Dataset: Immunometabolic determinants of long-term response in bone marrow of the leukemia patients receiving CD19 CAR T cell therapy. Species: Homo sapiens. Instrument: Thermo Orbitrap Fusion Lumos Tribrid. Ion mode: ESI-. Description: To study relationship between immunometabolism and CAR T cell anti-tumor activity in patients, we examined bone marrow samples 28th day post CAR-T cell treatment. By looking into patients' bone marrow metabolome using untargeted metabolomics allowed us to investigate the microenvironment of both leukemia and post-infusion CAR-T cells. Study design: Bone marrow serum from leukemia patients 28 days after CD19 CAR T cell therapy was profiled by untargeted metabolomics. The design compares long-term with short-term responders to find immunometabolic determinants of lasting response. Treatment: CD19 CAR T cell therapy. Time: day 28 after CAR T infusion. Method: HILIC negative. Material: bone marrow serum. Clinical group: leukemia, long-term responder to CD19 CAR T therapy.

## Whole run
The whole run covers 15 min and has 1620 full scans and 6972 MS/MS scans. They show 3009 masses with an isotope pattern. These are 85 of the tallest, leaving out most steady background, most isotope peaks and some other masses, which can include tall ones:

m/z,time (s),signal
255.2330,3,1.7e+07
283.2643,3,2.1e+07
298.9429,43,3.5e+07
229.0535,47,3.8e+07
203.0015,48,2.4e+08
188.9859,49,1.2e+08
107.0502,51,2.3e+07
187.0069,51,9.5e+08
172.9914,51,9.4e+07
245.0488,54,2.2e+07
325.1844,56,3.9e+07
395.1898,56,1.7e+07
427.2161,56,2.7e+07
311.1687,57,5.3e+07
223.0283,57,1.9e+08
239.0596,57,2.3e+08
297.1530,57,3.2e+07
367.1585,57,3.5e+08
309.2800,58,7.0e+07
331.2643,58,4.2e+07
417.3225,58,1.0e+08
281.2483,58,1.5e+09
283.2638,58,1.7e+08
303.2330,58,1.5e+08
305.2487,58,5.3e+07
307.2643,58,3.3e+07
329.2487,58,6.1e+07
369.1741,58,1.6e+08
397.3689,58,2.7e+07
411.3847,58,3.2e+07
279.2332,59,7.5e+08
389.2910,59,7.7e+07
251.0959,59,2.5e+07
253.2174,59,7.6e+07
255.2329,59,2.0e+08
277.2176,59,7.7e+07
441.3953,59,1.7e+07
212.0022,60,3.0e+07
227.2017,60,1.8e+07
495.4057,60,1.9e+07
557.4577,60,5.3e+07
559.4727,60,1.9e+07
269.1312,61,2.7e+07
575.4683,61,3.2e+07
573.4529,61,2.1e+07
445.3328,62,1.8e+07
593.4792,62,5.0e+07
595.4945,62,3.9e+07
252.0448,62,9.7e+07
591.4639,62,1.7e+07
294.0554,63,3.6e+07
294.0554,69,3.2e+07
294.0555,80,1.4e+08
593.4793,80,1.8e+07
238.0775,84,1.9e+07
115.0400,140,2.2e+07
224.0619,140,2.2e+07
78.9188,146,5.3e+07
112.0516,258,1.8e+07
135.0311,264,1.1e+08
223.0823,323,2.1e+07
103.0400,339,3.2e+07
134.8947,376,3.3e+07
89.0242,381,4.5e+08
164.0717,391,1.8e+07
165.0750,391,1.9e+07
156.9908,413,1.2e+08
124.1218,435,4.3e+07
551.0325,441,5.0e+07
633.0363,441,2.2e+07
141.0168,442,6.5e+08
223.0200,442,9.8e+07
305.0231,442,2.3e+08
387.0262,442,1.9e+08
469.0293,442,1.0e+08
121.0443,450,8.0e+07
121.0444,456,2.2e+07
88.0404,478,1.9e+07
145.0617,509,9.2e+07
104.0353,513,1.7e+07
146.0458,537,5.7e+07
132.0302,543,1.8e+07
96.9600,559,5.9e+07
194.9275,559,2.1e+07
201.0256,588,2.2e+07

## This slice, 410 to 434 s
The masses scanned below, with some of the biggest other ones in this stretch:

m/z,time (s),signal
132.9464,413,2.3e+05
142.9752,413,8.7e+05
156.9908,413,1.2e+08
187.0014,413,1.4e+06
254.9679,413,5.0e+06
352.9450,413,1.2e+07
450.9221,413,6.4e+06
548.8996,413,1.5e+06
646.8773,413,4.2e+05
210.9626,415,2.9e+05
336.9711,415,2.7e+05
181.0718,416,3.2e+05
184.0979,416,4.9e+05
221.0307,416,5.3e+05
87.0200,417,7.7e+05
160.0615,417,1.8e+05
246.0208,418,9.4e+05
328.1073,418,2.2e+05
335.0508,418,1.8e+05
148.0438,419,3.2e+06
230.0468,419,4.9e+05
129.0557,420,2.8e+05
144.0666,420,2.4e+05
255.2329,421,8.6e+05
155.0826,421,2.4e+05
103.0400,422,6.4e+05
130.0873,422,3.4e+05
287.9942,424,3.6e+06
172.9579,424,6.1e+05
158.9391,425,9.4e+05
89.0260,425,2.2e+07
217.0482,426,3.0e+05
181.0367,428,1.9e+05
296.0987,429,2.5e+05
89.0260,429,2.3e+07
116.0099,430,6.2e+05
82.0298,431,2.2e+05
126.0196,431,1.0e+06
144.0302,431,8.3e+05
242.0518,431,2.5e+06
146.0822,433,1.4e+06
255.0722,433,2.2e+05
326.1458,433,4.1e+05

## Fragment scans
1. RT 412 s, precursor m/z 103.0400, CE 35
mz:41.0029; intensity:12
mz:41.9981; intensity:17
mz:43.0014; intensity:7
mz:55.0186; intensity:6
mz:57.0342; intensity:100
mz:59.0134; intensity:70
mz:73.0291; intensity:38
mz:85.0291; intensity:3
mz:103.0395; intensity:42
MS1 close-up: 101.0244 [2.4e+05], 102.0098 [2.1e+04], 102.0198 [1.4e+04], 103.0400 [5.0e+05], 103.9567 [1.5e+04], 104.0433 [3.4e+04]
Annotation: The ion is C4H7O3-.
Assigned peaks:
41.0029 = C2HO- (loss of C2H6O2)
55.0186 = C3H3O- (loss of CH4O2)
57.0342 = C3H5O- (loss of CH2O2)
59.0134 = C2H3O2- (loss of C2H4O)
73.0291 = C3H5O2- (loss of CH2O)
103.0395 = precursor

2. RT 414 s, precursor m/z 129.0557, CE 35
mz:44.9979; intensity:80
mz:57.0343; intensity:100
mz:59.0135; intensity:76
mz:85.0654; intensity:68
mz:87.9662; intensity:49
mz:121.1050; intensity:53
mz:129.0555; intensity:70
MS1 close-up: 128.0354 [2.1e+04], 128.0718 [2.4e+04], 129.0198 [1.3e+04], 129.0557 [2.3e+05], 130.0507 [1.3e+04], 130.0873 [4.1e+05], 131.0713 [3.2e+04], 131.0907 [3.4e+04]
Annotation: The ion is C6H9O3-.
Assigned peaks:
44.9979 = CHO2- (loss of C5H8O)
57.0343 = C3H5O- (loss of C3H4O2)
59.0135 = C2H3O2- (loss of C4H6O)
85.0654 = C5H9O- (loss of CO2)
129.0555 = precursor

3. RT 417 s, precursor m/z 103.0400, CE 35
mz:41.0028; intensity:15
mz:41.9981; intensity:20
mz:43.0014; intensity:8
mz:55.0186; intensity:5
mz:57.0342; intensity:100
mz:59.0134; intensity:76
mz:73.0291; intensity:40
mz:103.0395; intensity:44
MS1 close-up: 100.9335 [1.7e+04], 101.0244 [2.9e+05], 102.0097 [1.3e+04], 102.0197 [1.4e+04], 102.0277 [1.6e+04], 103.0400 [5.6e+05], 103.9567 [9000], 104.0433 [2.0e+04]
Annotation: The ion is C4H7O3-.
Assigned peaks:
41.0028 = C2HO- (loss of C2H6O2)
55.0186 = C3H3O- (loss of CH4O2)
57.0342 = C3H5O- (loss of CH2O2)
59.0134 = C2H3O2- (loss of C2H4O)
73.0291 = C3H5O2- (loss of CH2O)
103.0395 = precursor

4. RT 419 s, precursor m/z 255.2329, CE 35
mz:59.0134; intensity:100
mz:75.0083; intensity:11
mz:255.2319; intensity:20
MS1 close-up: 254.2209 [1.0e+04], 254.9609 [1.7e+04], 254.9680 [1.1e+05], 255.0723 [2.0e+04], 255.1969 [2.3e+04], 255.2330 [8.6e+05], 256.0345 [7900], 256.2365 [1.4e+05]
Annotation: C16H31O2-; most likely C16H32O2 as [M-H]-. No structure assigned.
Assigned peaks:
59.0134 = C2H3O2-
255.2319 = precursor

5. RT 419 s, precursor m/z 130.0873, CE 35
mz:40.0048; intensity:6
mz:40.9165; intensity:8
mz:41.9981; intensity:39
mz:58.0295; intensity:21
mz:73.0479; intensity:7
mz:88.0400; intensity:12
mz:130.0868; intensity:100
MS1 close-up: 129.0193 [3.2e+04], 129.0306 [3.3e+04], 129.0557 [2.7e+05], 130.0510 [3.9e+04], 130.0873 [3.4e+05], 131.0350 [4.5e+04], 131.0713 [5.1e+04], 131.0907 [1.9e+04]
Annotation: The ion is C6H12NO2-.
Assigned peaks:
41.9981 = CNO- (loss of C5H12O)
58.0295 = C2H4NO- (loss of C4H8O)
88.0400 = C3H6NO2- (loss of C3H6)
130.0868 = precursor

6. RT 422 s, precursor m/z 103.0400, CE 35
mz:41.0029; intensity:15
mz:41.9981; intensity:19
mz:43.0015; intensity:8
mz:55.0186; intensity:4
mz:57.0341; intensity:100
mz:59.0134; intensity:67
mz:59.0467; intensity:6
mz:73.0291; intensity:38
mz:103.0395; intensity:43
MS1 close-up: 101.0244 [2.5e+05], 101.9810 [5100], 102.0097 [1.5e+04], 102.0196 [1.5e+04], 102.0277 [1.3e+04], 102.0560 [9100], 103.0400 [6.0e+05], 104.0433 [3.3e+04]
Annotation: The ion is C4H7O3-.
Assigned peaks:
41.0029 = C2HO- (loss of C2H6O2)
55.0186 = C3H3O- (loss of CH4O2)
57.0341 = C3H5O- (loss of CH2O2)
59.0134 = C2H3O2- (loss of C2H4O)
73.0291 = C3H5O2- (loss of CH2O)
103.0395 = precursor

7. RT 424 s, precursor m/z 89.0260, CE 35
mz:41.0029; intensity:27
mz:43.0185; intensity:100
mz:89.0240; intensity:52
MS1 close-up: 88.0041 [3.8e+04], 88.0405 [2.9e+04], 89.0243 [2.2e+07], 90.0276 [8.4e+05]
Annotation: The ion is C3H5O3-.
Assigned peaks:
41.0029 = C2HO- (loss of CH4O2)
43.0185 = C2H3O- (loss of CH2O2)
89.0240 = precursor

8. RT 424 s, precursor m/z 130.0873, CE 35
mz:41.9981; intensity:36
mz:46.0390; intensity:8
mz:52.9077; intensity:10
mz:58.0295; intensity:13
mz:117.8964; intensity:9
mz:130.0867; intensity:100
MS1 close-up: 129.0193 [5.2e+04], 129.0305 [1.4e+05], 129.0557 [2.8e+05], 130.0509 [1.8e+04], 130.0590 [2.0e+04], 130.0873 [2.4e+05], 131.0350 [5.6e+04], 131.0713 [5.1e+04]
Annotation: The ion is C6H12NO2-.
Assigned peaks:
41.9981 = CNO- (loss of C5H12O)
58.0295 = C2H4NO- (loss of C4H8O)
130.0867 = precursor

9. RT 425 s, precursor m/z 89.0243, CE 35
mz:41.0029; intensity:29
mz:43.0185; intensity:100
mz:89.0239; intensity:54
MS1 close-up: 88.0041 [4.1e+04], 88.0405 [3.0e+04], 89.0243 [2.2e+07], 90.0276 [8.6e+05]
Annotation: The ion is C3H5O3-.
Assigned peaks:
41.0029 = C2HO- (loss of CH4O2)
43.0185 = C2H3O- (loss of CH2O2)
89.0239 = precursor

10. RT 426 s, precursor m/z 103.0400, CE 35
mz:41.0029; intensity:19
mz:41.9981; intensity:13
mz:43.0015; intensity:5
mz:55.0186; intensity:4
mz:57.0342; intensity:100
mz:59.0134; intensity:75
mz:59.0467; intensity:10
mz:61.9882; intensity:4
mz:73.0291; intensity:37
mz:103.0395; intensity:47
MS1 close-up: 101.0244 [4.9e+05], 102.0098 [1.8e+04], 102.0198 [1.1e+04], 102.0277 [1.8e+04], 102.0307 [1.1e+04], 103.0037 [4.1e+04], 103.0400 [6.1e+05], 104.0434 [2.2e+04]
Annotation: The ion is C4H7O3-.
Assigned peaks:
41.0029 = C2HO- (loss of C2H6O2)
55.0186 = C3H3O- (loss of CH4O2)
57.0342 = C3H5O- (loss of CH2O2)
59.0134 = C2H3O2- (loss of C2H4O)
73.0291 = C3H5O2- (loss of CH2O)
103.0395 = precursor

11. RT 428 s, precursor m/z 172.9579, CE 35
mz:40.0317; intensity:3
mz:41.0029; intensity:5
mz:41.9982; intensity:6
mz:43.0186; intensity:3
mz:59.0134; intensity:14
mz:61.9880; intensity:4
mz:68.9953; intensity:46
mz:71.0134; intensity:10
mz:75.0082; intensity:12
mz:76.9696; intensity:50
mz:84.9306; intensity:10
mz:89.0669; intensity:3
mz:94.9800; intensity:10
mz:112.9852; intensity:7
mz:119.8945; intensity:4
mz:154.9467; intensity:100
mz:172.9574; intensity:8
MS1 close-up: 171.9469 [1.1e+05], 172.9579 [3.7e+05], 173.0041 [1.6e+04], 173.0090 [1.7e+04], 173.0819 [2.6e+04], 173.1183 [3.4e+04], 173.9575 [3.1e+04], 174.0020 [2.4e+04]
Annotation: Reads as inorganic or metal-containing ion.

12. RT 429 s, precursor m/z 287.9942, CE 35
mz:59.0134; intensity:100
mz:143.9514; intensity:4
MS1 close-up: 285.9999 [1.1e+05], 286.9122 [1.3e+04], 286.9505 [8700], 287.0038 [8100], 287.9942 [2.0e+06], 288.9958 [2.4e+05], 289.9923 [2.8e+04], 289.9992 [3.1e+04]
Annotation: Low-mass fragments fit 59.0134 C2H3O2-. Ranked ion formulas (unconfirmed): C8H8N3O5P2-, score 0.45. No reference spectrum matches.

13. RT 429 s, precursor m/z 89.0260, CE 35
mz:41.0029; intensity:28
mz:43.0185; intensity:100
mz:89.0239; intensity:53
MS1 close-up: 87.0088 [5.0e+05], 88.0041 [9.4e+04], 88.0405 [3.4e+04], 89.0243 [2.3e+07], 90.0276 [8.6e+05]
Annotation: The ion is C3H5O3-.
Assigned peaks:
41.0029 = C2HO- (loss of CH4O2)
43.0185 = C2H3O- (loss of CH2O2)
89.0239 = precursor

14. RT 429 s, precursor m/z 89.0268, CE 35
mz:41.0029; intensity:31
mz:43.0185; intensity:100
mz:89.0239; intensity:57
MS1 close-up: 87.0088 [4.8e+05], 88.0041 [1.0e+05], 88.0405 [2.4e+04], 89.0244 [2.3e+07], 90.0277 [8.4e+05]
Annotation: No formula scored well. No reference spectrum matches.

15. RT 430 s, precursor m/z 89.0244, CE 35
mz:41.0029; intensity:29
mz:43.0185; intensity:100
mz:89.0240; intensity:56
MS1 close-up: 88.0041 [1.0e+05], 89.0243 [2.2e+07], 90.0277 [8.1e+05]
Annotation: The ion is C3H5O3-.
Assigned peaks:
41.0029 = C2HO- (loss of CH4O2)
43.0185 = C2H3O- (loss of CH2O2)
89.0240 = precursor

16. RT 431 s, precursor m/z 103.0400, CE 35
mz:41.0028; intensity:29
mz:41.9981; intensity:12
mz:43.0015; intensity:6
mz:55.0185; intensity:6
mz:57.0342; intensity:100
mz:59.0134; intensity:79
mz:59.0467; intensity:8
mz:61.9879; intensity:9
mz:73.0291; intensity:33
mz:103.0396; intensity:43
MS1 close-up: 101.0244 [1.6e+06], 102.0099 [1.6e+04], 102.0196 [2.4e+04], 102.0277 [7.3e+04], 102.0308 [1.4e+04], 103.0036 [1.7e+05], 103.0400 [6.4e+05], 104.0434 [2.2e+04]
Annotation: The ion is C4H7O3-.
Assigned peaks:
41.0028 = C2HO- (loss of C2H6O2)
55.0185 = C3H3O- (loss of CH4O2)
57.0342 = C3H5O- (loss of CH2O2)
59.0134 = C2H3O2- (loss of C2H4O)
73.0291 = C3H5O2- (loss of CH2O)
103.0396 = precursor

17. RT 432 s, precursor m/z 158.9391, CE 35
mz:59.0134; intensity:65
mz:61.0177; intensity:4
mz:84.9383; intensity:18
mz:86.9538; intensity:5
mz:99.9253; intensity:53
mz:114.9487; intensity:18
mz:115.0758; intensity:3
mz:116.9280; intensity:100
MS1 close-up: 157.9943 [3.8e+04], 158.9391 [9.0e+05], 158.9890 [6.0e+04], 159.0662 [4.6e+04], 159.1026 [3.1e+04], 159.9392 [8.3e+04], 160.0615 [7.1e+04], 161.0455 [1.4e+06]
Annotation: Reads as inorganic or metal-containing ion.

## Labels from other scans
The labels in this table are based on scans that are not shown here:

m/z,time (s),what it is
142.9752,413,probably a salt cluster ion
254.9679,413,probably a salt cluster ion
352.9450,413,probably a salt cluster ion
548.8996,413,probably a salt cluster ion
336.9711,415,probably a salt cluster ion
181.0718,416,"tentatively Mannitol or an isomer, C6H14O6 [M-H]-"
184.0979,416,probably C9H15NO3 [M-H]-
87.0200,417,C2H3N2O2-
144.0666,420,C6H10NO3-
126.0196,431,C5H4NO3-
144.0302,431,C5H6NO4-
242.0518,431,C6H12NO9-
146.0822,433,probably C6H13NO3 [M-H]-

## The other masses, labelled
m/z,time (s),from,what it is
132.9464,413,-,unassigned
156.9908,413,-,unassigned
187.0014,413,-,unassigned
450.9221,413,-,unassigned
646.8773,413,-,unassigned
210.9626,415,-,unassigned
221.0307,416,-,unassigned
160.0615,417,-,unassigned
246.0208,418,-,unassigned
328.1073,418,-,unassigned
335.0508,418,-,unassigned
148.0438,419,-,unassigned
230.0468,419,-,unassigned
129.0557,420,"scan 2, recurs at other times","C6H9O3- (perhaps background, or a peak's tail)"
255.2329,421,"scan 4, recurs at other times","probably C16H32O2 [M-H]- (perhaps background, or a peak's tail)"
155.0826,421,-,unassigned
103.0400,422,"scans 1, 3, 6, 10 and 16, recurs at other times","C4H7O3- (perhaps background, or a peak's tail)"
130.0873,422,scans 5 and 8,C6H12NO2-
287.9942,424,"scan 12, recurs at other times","unassigned (perhaps background, or a peak's tail)"
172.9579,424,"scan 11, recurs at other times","probably an inorganic or metal-containing ion (perhaps background, or a peak's tail)"
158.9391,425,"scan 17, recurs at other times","probably an inorganic or metal-containing ion (perhaps background, or a peak's tail)"
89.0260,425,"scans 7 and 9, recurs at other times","C3H5O3- (perhaps background, or a peak's tail)"
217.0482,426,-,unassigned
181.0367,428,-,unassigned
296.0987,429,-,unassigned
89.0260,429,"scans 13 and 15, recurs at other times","C3H5O3- (perhaps background, or a peak's tail)"
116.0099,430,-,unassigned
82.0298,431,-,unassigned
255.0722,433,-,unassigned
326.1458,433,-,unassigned